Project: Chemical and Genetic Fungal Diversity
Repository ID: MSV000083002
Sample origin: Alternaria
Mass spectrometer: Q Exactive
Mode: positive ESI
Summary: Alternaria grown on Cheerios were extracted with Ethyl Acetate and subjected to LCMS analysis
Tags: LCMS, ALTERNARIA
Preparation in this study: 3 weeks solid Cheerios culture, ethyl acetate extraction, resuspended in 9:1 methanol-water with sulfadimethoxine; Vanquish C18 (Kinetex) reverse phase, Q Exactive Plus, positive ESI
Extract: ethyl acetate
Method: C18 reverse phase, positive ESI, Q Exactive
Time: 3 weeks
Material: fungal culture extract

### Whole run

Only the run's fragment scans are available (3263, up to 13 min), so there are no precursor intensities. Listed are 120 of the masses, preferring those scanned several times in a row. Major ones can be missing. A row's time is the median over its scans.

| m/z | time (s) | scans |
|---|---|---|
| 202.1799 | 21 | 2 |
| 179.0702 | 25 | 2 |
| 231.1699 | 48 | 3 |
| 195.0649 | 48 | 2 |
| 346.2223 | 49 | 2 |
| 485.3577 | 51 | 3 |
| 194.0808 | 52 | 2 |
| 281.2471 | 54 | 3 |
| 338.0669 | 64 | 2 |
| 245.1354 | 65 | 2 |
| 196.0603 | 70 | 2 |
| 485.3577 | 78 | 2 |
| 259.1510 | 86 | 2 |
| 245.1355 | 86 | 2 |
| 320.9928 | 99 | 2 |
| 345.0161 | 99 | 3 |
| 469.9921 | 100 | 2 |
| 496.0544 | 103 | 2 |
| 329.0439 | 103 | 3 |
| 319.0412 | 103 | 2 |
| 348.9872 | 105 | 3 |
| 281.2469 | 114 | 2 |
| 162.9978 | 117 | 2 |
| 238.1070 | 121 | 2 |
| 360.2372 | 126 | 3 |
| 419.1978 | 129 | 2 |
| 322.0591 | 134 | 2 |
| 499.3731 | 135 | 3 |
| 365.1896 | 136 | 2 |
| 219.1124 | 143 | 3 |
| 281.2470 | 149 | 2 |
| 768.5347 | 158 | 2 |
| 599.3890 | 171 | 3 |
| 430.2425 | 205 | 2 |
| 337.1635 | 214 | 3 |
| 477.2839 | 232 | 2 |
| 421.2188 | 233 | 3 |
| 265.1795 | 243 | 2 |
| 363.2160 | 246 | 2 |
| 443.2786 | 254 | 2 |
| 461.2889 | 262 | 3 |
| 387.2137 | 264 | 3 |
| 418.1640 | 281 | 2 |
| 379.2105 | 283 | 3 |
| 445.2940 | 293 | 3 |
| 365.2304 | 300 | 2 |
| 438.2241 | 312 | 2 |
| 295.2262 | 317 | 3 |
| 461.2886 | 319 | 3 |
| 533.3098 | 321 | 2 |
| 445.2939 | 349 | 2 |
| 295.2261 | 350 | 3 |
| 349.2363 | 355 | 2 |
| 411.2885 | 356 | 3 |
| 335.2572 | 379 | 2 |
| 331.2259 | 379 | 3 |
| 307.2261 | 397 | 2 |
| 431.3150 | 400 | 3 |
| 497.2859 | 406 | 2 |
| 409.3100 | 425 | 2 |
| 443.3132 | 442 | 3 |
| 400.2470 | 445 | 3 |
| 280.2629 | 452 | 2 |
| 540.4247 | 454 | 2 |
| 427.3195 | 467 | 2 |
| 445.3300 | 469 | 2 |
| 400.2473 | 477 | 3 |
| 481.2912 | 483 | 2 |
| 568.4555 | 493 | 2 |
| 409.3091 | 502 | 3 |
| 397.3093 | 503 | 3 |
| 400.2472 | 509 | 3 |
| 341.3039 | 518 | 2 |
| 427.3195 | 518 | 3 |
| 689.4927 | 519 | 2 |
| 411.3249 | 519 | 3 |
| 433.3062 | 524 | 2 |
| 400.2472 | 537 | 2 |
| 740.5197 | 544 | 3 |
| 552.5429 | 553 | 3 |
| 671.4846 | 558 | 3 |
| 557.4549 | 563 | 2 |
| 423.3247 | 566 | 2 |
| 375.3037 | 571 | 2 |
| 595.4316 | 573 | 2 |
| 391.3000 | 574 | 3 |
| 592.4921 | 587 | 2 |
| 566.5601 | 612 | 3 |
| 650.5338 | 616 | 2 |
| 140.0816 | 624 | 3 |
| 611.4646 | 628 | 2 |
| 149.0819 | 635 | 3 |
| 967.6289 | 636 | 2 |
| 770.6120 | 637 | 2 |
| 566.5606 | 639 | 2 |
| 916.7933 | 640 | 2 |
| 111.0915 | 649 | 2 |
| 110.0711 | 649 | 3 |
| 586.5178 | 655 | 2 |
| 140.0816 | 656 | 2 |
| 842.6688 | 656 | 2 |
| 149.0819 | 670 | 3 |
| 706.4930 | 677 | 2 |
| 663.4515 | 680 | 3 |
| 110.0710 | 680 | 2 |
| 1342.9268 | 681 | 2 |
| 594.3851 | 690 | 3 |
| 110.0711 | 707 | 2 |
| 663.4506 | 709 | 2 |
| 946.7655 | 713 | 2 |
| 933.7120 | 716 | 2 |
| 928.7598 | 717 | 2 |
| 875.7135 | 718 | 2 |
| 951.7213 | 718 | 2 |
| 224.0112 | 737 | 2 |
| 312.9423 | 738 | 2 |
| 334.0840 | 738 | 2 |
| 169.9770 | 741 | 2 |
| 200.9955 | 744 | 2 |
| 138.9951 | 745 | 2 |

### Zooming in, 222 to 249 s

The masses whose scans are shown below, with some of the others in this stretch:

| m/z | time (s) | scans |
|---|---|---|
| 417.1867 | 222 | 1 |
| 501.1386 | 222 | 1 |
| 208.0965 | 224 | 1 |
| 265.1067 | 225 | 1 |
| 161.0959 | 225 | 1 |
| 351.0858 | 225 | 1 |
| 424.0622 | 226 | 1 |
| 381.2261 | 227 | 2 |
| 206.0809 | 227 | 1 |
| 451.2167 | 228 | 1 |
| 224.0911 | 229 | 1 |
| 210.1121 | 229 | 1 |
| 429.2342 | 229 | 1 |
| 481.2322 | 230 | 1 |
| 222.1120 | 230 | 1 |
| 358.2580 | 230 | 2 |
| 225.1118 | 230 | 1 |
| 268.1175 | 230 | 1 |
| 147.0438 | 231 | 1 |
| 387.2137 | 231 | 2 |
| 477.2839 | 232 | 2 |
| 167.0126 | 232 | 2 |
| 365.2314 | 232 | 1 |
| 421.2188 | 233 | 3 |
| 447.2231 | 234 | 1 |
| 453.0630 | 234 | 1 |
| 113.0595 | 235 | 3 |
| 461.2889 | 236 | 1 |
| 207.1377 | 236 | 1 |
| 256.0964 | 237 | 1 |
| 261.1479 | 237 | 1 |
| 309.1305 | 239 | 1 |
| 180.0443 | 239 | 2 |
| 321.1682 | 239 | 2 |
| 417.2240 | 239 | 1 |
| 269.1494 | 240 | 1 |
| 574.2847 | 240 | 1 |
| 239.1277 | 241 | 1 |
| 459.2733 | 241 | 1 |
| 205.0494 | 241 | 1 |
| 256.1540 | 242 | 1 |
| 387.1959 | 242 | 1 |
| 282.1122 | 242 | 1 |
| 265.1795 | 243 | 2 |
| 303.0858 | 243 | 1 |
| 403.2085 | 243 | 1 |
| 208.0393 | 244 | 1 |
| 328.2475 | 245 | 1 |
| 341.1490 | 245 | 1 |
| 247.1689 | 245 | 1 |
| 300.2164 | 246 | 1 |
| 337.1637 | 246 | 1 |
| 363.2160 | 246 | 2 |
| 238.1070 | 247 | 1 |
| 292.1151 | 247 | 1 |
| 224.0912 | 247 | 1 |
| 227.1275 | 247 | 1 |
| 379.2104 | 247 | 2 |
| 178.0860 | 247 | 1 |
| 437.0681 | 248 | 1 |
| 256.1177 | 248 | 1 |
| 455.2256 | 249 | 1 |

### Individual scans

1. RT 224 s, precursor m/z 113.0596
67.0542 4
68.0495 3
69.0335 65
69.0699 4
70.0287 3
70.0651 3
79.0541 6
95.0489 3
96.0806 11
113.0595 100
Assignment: Tentatively (Hydroxyethyl)methacrylate, C=C(C)C(=O)OCCO (C6H10O3, [M+H-H2O]+).
Peaks: 67.0542 = C5H7+ (loss of CH2O2); 69.0335 = C4H5O+ (loss of C2H4O); 69.0699 = C5H9+ (loss of CO2); 95.0489 = C6H7O+ (loss of H2O); 113.0595 = C6H9O2+ (precursor)
Structure candidates for C6H10O3 [M+H-H2O]+, most likely first: (Hydroxyethyl)methacrylate, C=C(C)C(=O)OCCO: 67%; not listed: 33%

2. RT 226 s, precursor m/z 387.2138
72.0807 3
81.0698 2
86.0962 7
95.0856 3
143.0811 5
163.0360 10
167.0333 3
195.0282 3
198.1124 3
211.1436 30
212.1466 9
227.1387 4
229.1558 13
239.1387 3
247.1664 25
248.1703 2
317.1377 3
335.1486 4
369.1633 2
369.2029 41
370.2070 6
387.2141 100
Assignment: Losses from the precursor: H2O to 369.2029. Small ions: 143.0811 C6H11N2O2+, 95.0856 C7H11+, 86.0962 C5H12N+, 81.0698 C6H9+, 72.0807 C4H10N+. Commonly read as 86.0962 (leucine or isoleucine immonium), though other structures fit.

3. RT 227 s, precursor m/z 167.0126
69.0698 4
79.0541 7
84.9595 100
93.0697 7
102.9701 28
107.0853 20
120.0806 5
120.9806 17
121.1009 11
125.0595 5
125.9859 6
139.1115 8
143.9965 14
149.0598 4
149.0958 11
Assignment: Reads as inorganic or metal-containing ion. A better scan would help confirm this.

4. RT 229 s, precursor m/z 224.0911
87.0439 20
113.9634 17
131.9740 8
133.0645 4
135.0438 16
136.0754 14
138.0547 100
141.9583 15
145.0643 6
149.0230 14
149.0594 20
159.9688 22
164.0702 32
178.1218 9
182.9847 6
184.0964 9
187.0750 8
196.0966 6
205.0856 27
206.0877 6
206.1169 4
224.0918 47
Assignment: Likely formula C11H13NO4 ([M+H]+, ion C11H14NO4+).
Peaks: 87.0439 = C4H7O2+ (loss of C7H7NO2); 133.0645 = C9H9O+ (loss of C2H5NO3); 135.0438 = C8H7O2+ (loss of C3H7NO2); 136.0754 = C8H10NO+ (loss of C3H4O3); 138.0547 = C7H8NO2+ (loss of C4H6O2); 145.0643 = C10H9O+ (loss of CH5NO3); 149.0230 = C8H5O3+ (loss of C3H9NO); 149.0594 = C9H9O2+ (loss of C2H5NO2); 164.0702 = C9H10NO2+ (loss of C2H4O2); 196.0966 = C10H14NO3+ (loss of CO); 224.0918 = C11H14NO4+ (precursor)

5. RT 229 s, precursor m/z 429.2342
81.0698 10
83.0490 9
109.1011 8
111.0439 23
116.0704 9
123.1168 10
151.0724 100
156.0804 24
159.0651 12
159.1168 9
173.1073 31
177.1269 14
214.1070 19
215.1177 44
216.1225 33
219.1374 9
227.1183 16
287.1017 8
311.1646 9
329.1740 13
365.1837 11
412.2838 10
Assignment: Small ions: 173.1073 C11H13N2+, 159.1168 C12H15+, 159.0651 C7H11O4+, 156.0804 C11H10N+, 123.1168 C9H15+, 116.0704 C5H10NO2+, 111.0439 C6H7O2+, 109.1011 C8H13+, 83.0490 C5H7O+, 81.0698 C6H9+.

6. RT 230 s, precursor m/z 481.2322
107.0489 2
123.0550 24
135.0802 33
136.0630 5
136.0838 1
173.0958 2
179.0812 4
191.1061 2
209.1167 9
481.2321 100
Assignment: The ion is C27H33N2O6+. Likely class: Benzene and substituted derivatives.
Peaks: 107.0489 = C7H7O+; 123.0550 = C6H7N2O+; 135.0802 = C9H11O+; 136.0630 = C7H8N2O+•; 173.0958 = C12H13O+; 179.0812 = C9H11N2O2+; 191.1061 = C12H15O2+; 209.1167 = C12H17O3+; 481.2321 = C27H33N2O6+ (precursor)

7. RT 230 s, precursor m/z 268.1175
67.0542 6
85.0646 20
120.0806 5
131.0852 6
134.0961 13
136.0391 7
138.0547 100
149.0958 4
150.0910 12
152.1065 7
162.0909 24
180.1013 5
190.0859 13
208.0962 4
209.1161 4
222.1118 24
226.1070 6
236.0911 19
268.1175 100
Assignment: Ion formula probably C13H18NO5+.
Peaks: 67.0542 = C5H7+; 85.0646 = C5H9O+ (loss of C8H9NO4); 120.0806 = C8H10N+ (loss of C5H8O5); 131.0852 = C10H11+ (loss of C3H7NO5); 134.0961 = C9H12N+ (loss of C4H6O5); 136.0391 = C7H6NO2+ (loss of C6H12O3); 138.0547 = C7H8NO2+ (loss of C6H10O3); 149.0958 = C10H13O+ (loss of C3H5NO4); 150.0910 = C9H12NO+ (loss of C4H6O4); 152.1065 = C9H14NO+ (loss of C4H4O4); 162.0909 = C10H12NO+ (loss of C3H6O4); 180.1013 = C10H14NO2+ (loss of C3H4O3); 190.0859 = C11H12NO2+ (loss of C2H6O3); 208.0962 = C11H14NO3+ (loss of C2H4O2); 209.1161 = C12H17O3+ (loss of CHNO2); 222.1118 = C12H16NO3+ (loss of CH2O2); 226.1070 = C11H16NO4+ (loss of C2H2O); 236.0911 = C12H14NO4+ (loss of CH4O); 268.1175 = C13H18NO5+ (precursor)

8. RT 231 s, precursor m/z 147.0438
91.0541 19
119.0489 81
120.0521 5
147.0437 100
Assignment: The ion is C9H7O2+.
Peaks: 91.0541 = C7H7+ (loss of C2O2); 119.0489 = C8H7O+ (loss of CO); 147.0437 = C9H7O2+ (precursor)

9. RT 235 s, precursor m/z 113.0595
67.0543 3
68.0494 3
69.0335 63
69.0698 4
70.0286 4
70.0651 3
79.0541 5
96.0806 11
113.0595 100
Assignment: Tentatively (Hydroxyethyl)methacrylate, C=C(C)C(=O)OCCO (C6H10O3, [M+H-H2O]+).
Peaks: 67.0543 = C5H7+ (loss of CH2O2); 69.0335 = C4H5O+ (loss of C2H4O); 69.0698 = C5H9+ (loss of CO2); 113.0595 = C6H9O2+ (precursor)
Structure candidates for C6H10O3 [M+H-H2O]+, most likely first: (Hydroxyethyl)methacrylate, C=C(C)C(=O)OCCO: 67%; not listed: 33%

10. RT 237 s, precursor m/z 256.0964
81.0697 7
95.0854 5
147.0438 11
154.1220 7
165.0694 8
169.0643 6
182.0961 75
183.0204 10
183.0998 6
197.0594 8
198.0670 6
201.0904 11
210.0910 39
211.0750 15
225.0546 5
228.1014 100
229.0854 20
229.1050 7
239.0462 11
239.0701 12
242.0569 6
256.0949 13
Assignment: The ion is C15H14NO3+.
Peaks: 81.0697 = C6H9+ (loss of C9H5NO3); 147.0438 = C9H7O2+ (loss of C6H7NO); 165.0694 = C13H9+ (loss of C2H5NO3); 169.0643 = C12H9O+ (loss of C3H5NO2); 182.0961 = C13H12N+ (loss of C2H2O3); 197.0594 = C13H9O2+ (loss of C2H5NO); 201.0904 = C13H13O2+ (loss of C2HNO); 210.0910 = C14H12NO+ (loss of CH2O2); 211.0750 = C14H11O2+ (loss of CH3NO); 225.0546 = C14H9O3+ (loss of CH5N); 228.1014 = C14H14NO2+ (loss of CO); 229.0854 = C14H13O3+ (loss of HCN); 239.0701 = C15H11O3+ (loss of NH3); 256.0949 = C15H14NO3+ (precursor)

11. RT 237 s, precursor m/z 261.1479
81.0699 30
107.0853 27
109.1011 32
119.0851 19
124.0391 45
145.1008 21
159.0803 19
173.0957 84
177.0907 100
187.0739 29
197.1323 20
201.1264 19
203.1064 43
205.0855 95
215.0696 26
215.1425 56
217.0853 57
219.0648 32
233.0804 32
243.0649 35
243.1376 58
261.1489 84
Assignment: The ion is C16H21O3+. A better scan would help confirm this.
Peaks: 81.0699 = C6H9+ (loss of C10H12O3); 107.0853 = C8H11+ (loss of C8H10O3); 109.1011 = C8H13+ (loss of C8H8O3); 119.0851 = C9H11+ (loss of C7H10O3); 145.1008 = C11H13+ (loss of C5H8O3); 159.0803 = C11H11O+ (loss of C5H10O2); 173.0957 = C12H13O+ (loss of C4H8O2); 177.0907 = C11H13O2+ (loss of C5H8O); 197.1323 = C15H17+ (loss of CH2O2 + H2O); 201.1264 = C14H17O+ (loss of C2H4O2); 203.1064 = C13H15O2+ (loss of C3H6O); 205.0855 = C12H13O3+ (loss of C4H8); 215.1425 = C15H19O+ (loss of CH2O2); 217.0853 = C13H13O3+ (loss of C3H8); 243.1376 = C16H19O2+ (loss of H2O); 261.1489 = C16H21O3+ (precursor)

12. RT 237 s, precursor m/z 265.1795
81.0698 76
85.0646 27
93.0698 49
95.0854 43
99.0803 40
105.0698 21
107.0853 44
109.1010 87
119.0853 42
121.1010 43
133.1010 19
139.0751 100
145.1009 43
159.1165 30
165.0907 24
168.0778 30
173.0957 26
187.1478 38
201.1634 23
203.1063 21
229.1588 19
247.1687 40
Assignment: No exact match. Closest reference: 7-methylidene-10-oxo-4-propan-2-ylundec-5-enoic acid, C=C(C=CC(CCC(=O)O)C(C)C)CCC(C)=O ([M+H]+ 253.1798), shifted by +12.0000 (+C). Likely C16H24O3, observed as [M+H]+. The link is tentative.
Peaks: 81.0698 = C6H9+ (loss of C10H16O3); 85.0646 = C5H9O+ (loss of C11H16O2); 93.0698 = C7H9+ (loss of C9H16O3); 95.0854 = C7H11+ (loss of C9H14O3); 105.0698 = C8H9+ (loss of C8H16O3); 107.0853 = C8H11+ (loss of C8H14O3); 109.1010 = C8H13+ (loss of C8H12O3); 119.0853 = C9H11+ (loss of C7H14O3); 133.1010 = C10H13+ (loss of C6H12O3); 139.0751 = C8H11O2+ (loss of C8H14O); 145.1009 = C11H13+ (loss of C5H12O3); 159.1165 = C12H15+ (loss of C4H10O3); 165.0907 = C10H13O2+ (loss of C6H12O); 187.1478 = C14H19+ (loss of C2H6O3); 201.1634 = C15H21+ (loss of CH2O2 + H2O); 229.1588 = C16H21O+ (loss of 2 H2O); 247.1687 = C16H23O2+ (loss of H2O)

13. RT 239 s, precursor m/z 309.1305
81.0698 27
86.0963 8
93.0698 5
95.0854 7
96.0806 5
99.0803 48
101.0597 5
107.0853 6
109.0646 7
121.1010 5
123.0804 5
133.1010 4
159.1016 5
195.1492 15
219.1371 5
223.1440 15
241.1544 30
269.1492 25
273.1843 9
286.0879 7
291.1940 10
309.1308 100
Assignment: Small ions: 159.1016 C8H15O3+, 133.1010 C10H13+, 123.0804 C8H11O+, 109.0646 C7H9O+, 107.0853 C8H11+, 101.0597 C5H9O2+, 99.0803 C6H11O+, 96.0806 C6H10N+, 95.0854 C7H11+, 93.0698 C7H9+, 86.0963 C5H12N+, 81.0698 C6H9+. Commonly read as 86.0963 (leucine or isoleucine immonium), though other structures fit.

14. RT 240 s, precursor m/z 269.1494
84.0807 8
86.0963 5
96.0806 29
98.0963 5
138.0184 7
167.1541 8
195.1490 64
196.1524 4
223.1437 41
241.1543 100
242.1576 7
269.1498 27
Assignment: The ion is C13H21N2O4+.
Peaks: 84.0807 = C5H10N+ (loss of C8H11NO4); 86.0963 = C5H12N+ (loss of C8H9NO4); 96.0806 = C6H10N+ (loss of C7H11NO4); 98.0963 = C6H12N+ (loss of C7H9NO4); 138.0184 = C6H4NO3+ (loss of C7H17NO); 167.1541 = C10H19N2+ (loss of C3H2O4); 195.1490 = C11H19N2O+ (loss of C2H2O3); 223.1437 = C12H19N2O2+ (loss of CH2O2); 241.1543 = C12H21N2O3+ (loss of CO); 269.1498 = C13H21N2O4+ (precursor)

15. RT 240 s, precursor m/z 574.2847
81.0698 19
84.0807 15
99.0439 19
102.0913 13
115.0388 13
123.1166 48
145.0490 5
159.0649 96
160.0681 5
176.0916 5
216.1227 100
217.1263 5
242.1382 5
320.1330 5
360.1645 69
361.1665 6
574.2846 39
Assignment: Ion formula probably C27H44NO12+.
Peaks: 81.0698 = C6H9+; 84.0807 = C5H10N+; 99.0439 = C5H7O2+; 102.0913 = C5H12NO+; 115.0388 = C5H7O3+; 123.1166 = C9H15+; 145.0490 = C6H9O4+; 159.0649 = C7H11O4+; 176.0916 = C7H14NO4+; 216.1227 = C10H18NO4+; 242.1382 = C12H20NO4+; 320.1330 = C13H22NO8+; 360.1645 = C16H26NO8+; 574.2846 = C27H44NO12+ (precursor)

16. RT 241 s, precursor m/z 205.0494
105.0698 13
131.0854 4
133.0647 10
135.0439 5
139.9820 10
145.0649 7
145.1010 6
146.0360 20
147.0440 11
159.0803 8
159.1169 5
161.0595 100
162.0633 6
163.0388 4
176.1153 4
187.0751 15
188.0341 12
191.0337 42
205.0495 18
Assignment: Ion formula probably C11H9O4+.
Peaks: 105.0698 = C8H9+ (loss of C3O4); 133.0647 = C9H9O+ (loss of C2O3); 135.0439 = C8H7O2+ (loss of C3H2O2); 146.0360 = C9H6O2+•; 147.0440 = C9H7O2+ (loss of C2H2O2); 161.0595 = C10H9O2+ (loss of CO2); 163.0388 = C9H7O3+ (loss of C2H2O); 191.0337 = C10H7O4+ (loss of CH2); 205.0495 = C11H9O4+ (precursor)

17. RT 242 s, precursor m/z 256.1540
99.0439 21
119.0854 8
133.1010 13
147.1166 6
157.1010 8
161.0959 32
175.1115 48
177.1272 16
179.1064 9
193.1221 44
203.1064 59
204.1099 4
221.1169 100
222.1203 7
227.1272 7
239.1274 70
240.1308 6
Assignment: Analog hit: Ambrosic acid | C=C(C(=O)O)C1CC2(C)C(=O)CCC23OC1CC3C | [M+NH4]+ | delta -26.0157 | -C2H2. Likely C13H18O4, observed as [M+NH4]+. The link is tentative.
Peaks: 99.0439 = C5H7O2+ (loss of C8H15NO2); 119.0854 = C9H11+ (loss of C4H11NO4); 133.1010 = C10H13+ (loss of C3H9NO4); 147.1166 = C11H15+ (loss of C2H7NO4); 157.1010 = C12H13+; 161.0959 = C11H13O+; 175.1115 = C12H15O+; 177.1272 = C12H17O+ (loss of CH5NO3); 193.1221 = C12H17O2+ (loss of CH5NO2); 203.1064 = C13H15O2+ (loss of 2 H2O + NH3); 221.1169 = C13H17O3+ (loss of H2O + NH3); 239.1274 = C13H19O4+ (loss of NH3)

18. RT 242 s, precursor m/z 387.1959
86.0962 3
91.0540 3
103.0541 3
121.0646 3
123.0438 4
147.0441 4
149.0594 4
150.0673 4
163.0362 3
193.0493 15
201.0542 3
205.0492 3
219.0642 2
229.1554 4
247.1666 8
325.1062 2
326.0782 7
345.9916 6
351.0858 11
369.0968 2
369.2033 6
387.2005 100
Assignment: Small ions: 123.0438 C7H7O2+, 121.0646 C8H9O+, 103.0541 C8H7+, 91.0540 C7H7+, 86.0962 C5H12N+. Commonly read as 91.0540 (benzyl or tropylium), though other structures fit.

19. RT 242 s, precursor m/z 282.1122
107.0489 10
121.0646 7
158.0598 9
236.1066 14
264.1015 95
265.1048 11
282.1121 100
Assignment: Likely formula C17H15NO3 ([M+H]+, ion C17H16NO3+).
Peaks: 107.0489 = C7H7O+ (loss of C10H9NO2); 121.0646 = C8H9O+ (loss of C9H7NO2); 158.0598 = C10H8NO+ (loss of C7H8O2); 236.1066 = C16H14NO+ (loss of CH2O2); 264.1015 = C17H14NO2+ (loss of H2O); 282.1121 = C17H16NO3+ (precursor)

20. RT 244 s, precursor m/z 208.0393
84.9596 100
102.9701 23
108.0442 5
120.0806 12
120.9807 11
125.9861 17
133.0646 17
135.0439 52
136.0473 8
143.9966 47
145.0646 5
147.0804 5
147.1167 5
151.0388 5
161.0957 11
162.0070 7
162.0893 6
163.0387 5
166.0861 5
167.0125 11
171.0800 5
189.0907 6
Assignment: Reads as calcium adduct ion (CaC7H10N3O2+).

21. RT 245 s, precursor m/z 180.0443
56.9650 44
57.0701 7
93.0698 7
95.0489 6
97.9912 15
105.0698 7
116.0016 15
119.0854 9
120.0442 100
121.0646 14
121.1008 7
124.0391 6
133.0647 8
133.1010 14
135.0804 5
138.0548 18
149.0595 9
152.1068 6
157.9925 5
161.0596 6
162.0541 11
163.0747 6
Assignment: Small ions: 105.0698 C8H9+, 57.0701 C4H9+.

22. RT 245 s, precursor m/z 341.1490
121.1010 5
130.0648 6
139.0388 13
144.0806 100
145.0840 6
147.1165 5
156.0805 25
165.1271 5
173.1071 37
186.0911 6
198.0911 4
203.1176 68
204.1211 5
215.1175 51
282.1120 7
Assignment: Likely formula C19H20N2O4 ([M+H]+, ion C19H21N2O4+). Likely class: Indoles and derivatives.
Peaks: 130.0648 = C9H8N+; 139.0388 = C7H7O3+; 144.0806 = C10H10N+ (loss of C9H11NO4); 147.1165 = C11H15+ (loss of C8H6N2O4); 156.0805 = C11H10N+ (loss of C8H11NO4); 165.1271 = C11H17O+ (loss of C8H4N2O3); 173.1071 = C11H13N2+ (loss of C8H8O4); 186.0911 = C12H12NO+ (loss of C7H9NO3); 198.0911 = C13H12NO+ (loss of C6H9NO3); 203.1176 = C12H15N2O+ (loss of C7H6O3); 215.1175 = C13H15N2O+ (loss of C6H6O3); 282.1120 = C17H16NO3+ (loss of C2H5NO)

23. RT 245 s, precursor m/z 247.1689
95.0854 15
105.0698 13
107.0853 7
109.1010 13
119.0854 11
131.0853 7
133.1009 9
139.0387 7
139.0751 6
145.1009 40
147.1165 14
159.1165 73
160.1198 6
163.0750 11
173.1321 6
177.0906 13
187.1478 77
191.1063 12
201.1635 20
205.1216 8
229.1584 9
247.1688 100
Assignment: Elutes with scan 12, and together they fit one molecule, C16H24O3, as [M+H]+ there and [M+H-H2O]+ here. So this ion is probably C16H23O2+.
Peaks: 95.0854 = C7H11+ (loss of C9H12O2); 105.0698 = C8H9+ (loss of C8H14O2); 107.0853 = C8H11+ (loss of C8H12O2); 109.1010 = C8H13+ (loss of C8H10O2); 119.0854 = C9H11+ (loss of C7H12O2); 131.0853 = C10H11+ (loss of C6H12O2); 133.1009 = C10H13+ (loss of C6H10O2); 139.0751 = C8H11O2+ (loss of C8H12); 145.1009 = C11H13+ (loss of C5H10O2); 147.1165 = C11H15+ (loss of C5H8O2); 159.1165 = C12H15+ (loss of C4H8O2); 163.0750 = C10H11O2+ (loss of C6H12); 173.1321 = C13H17+ (loss of C3H6O2); 177.0906 = C11H13O2+ (loss of C5H10); 187.1478 = C14H19+ (loss of C2H4O2); 191.1063 = C12H15O2+ (loss of C4H8); 201.1635 = C15H21+ (loss of CH2O2); 205.1216 = C13H17O2+ (loss of C3H6); 229.1584 = C16H21O+ (loss of H2O); 247.1688 = C16H23O2+ (precursor)

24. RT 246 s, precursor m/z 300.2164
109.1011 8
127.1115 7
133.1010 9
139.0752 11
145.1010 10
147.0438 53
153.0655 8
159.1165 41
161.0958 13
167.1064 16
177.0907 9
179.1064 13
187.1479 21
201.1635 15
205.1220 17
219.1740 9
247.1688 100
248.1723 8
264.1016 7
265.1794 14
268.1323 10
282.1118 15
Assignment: Likely formula C16H26O4 ([M+NH4]+, ion C16H30NO4+).
Peaks: 109.1011 = C8H13+ (loss of C8H17NO4); 127.1115 = C8H15O+ (loss of C8H15NO3); 133.1010 = C10H13+; 139.0752 = C8H11O2+ (loss of C8H19NO2); 145.1010 = C11H13+; 147.0438 = C9H7O2+; 159.1165 = C12H15+; 161.0958 = C11H13O+; 167.1064 = C10H15O2+ (loss of C6H15NO2); 187.1479 = C14H19+; 201.1635 = C15H21+; 205.1220 = C13H17O2+; 219.1740 = C15H23O+; 247.1688 = C16H23O2+ (loss of 2 H2O + NH3); 265.1794 = C16H25O3+ (loss of H2O + NH3)
Structure candidates for C16H26O4 [M+NH4]+, most likely first: CC12CCC3C(C)(C)C(O)CC(O)C3(C)C1CC(=O)O2: 11%; CC12CC(O)C3C(C)(C)C(O)CCC3(C)C1CC(=O)O2: 6%; not listed: 83%

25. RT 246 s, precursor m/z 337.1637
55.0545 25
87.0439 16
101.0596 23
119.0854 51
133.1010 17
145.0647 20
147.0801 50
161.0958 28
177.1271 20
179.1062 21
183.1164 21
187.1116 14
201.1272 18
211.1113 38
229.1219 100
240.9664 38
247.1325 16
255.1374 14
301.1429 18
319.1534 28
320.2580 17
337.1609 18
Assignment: Likely formula C18H24O6 ([M+H]+, ion C18H25O6+).
Peaks: 55.0545 = C4H7+; 87.0439 = C4H7O2+; 101.0596 = C5H9O2+; 119.0854 = C9H11+; 133.1010 = C10H13+; 145.0647 = C10H9O+ (loss of C8H16O5); 147.0801 = C10H11O+ (loss of C8H14O5); 161.0958 = C11H13O+ (loss of C7H12O5); 177.1271 = C12H17O+ (loss of C6H8O5); 179.1062 = C11H15O2+ (loss of C7H10O4); 183.1164 = C14H15+ (loss of C4H10O6); 187.1116 = C13H15O+ (loss of C5H10O5); 201.1272 = C14H17O+ (loss of C4H8O5); 211.1113 = C15H15O+; 229.1219 = C15H17O2+ (loss of C3H8O4); 247.1325 = C15H19O3+ (loss of C3H6O3); 255.1374 = C17H19O2+; 301.1429 = C18H21O4+ (loss of 2 H2O); 319.1534 = C18H23O5+ (loss of H2O); 337.1609 = C18H25O6+ (precursor)
Structure candidates for C18H24O6 [M+H]+, most likely first: Dihydrotetrodecamycin, CC1OC(=O)C2=C1OC1C(O)C3(O)CCCCC3C(C)(C2=O)C1C: 25%; not listed: 75%

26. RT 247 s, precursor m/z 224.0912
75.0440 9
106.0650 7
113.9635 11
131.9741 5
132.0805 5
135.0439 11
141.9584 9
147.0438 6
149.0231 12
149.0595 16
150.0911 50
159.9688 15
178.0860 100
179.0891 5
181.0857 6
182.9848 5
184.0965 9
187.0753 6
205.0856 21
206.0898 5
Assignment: Likely formula C11H13NO4 ([M+H]+, ion C11H14NO4+).
Peaks: 75.0440 = C3H7O2+ (loss of C8H7NO2); 106.0650 = C7H8N+ (loss of C4H6O4); 132.0805 = C9H10N+ (loss of C2H4O4); 135.0439 = C8H7O2+ (loss of C3H7NO2); 147.0438 = C9H7O2+ (loss of C2H7NO2); 149.0231 = C8H5O3+ (loss of C3H9NO); 149.0595 = C9H9O2+ (loss of C2H5NO2); 150.0911 = C9H12NO+ (loss of C2H2O3); 178.0860 = C10H12NO2+ (loss of CH2O2); 181.0857 = C10H13O3+ (loss of HNCO)

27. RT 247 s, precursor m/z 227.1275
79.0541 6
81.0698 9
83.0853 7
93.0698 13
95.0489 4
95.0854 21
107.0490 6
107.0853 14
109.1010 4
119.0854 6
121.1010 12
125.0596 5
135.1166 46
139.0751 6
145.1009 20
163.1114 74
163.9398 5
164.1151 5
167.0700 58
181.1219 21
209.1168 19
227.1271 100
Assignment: The ion is C12H19O4+.
Peaks: 79.0541 = C6H7+ (loss of C6H12O4); 81.0698 = C6H9+ (loss of C6H10O4); 83.0853 = C6H11+ (loss of C6H8O4); 93.0698 = C7H9+ (loss of C5H10O4); 95.0489 = C6H7O+ (loss of C6H12O3); 95.0854 = C7H11+ (loss of C5H8O4); 107.0490 = C7H7O+ (loss of C5H12O3); 107.0853 = C8H11+ (loss of C4H8O4); 109.1010 = C8H13+ (loss of C4H6O4); 119.0854 = C9H11+ (loss of C3H8O4); 125.0596 = C7H9O2+ (loss of C5H10O2); 135.1166 = C10H15+ (loss of C2H4O4); 139.0751 = C8H11O2+ (loss of C4H8O2); 145.1009 = C11H13+; 163.1114 = C11H15O+ (loss of CH2O2 + H2O); 167.0700 = C9H11O3+ (loss of C3H8O); 181.1219 = C11H17O2+ (loss of CH2O2); 209.1168 = C12H17O3+ (loss of H2O); 227.1271 = C12H19O4+ (precursor)

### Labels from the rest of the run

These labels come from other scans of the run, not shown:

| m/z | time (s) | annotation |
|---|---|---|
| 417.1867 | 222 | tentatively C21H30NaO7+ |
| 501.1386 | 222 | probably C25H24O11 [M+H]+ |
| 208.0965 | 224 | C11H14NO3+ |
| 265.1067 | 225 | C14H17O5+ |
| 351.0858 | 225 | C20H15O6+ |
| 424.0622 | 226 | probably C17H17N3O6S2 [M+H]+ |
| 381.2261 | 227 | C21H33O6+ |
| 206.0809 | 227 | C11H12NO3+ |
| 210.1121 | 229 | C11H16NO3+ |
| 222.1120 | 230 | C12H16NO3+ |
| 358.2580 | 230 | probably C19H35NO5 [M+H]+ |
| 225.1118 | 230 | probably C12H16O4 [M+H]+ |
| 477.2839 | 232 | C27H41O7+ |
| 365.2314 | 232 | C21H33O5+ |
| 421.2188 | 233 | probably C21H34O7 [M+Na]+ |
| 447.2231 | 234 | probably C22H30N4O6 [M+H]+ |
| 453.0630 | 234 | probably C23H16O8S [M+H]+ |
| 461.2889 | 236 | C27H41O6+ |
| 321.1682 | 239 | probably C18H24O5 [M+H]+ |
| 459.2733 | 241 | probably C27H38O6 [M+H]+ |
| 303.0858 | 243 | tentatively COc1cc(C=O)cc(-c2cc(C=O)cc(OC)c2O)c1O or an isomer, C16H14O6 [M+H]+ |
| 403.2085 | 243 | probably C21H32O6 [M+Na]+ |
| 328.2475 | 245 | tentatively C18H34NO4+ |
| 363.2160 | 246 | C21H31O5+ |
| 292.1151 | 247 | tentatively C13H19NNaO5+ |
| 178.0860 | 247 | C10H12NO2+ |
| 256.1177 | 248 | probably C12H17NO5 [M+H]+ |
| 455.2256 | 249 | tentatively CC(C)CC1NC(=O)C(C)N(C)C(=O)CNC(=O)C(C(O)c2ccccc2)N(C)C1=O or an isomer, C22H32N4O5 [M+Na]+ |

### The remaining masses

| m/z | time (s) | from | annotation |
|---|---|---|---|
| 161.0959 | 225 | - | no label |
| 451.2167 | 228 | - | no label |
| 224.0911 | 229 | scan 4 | probably C11H13NO4 [M+H]+ |
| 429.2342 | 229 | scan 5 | no label |
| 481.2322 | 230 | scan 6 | C27H33N2O6+ |
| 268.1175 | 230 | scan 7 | tentatively C13H18NO5+ |
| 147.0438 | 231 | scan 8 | C9H7O2+ |
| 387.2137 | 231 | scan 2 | no label |
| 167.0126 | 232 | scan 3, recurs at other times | probably an inorganic or metal-containing ion (perhaps background, or a peak's tail) |
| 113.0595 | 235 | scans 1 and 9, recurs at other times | tentatively (Hydroxyethyl)methacrylate, C6H10O3 [M+H-H2O]+, usually a lab contaminant (perhaps background, or a peak's tail) |
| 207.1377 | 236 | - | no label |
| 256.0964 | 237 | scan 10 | C15H14NO3+ |
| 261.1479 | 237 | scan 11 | probably C16H21O3+ |
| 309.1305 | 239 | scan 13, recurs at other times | no label (perhaps background, or a peak's tail) |
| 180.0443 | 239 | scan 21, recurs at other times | no label (perhaps background, or a peak's tail) |
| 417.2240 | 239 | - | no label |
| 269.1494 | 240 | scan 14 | C13H21N2O4+ |
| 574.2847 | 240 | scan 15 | tentatively C27H44NO12+ |
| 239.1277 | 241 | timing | probably [M+H]+ of the molecule that gives 256.1540 (C13H18O4) |
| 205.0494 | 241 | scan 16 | tentatively C11H9O4+ |
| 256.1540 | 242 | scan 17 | probably C13H18O4 [M+NH4]+ |
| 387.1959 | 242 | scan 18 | no label |
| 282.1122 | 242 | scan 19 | probably C17H15NO3 [M+H]+ |
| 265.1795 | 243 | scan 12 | probably C16H24O3 [M+H]+ |
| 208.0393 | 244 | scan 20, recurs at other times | probably a calcium adduct ion (perhaps background, or a peak's tail) |
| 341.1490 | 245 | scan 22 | probably C19H20N2O4 [M+H]+ |
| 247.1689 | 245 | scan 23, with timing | probably [M+H-H2O]+ of the molecule that gives 265.1795 (C16H24O3) |
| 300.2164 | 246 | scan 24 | probably C16H26O4 [M+NH4]+ |
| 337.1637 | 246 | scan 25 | probably C18H24O6 [M+H]+ |
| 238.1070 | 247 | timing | probably [M+H-H2O]+ of the molecule that gives 256.1177 (C12H17NO5) |
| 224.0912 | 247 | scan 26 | probably C11H13NO4 [M+H]+ |
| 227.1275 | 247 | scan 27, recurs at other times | C12H19O4+ (perhaps background, or a peak's tail) |
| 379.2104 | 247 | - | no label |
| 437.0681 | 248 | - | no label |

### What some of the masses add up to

- At 242 s, 2 masses probably come from one molecule, C13H18O4: 256.1540 [M+NH4]+ and 239.1277 [M+H]+.
- At 243 s, 2 masses probably come from one molecule, C16H24O3: 265.1795 [M+H]+ and 247.1689 [M+H-H2O]+.
- At 248 s, 2 masses probably come from one molecule, C12H17NO5: 256.1177 [M+H]+ and 238.1070 [M+H-H2O]+.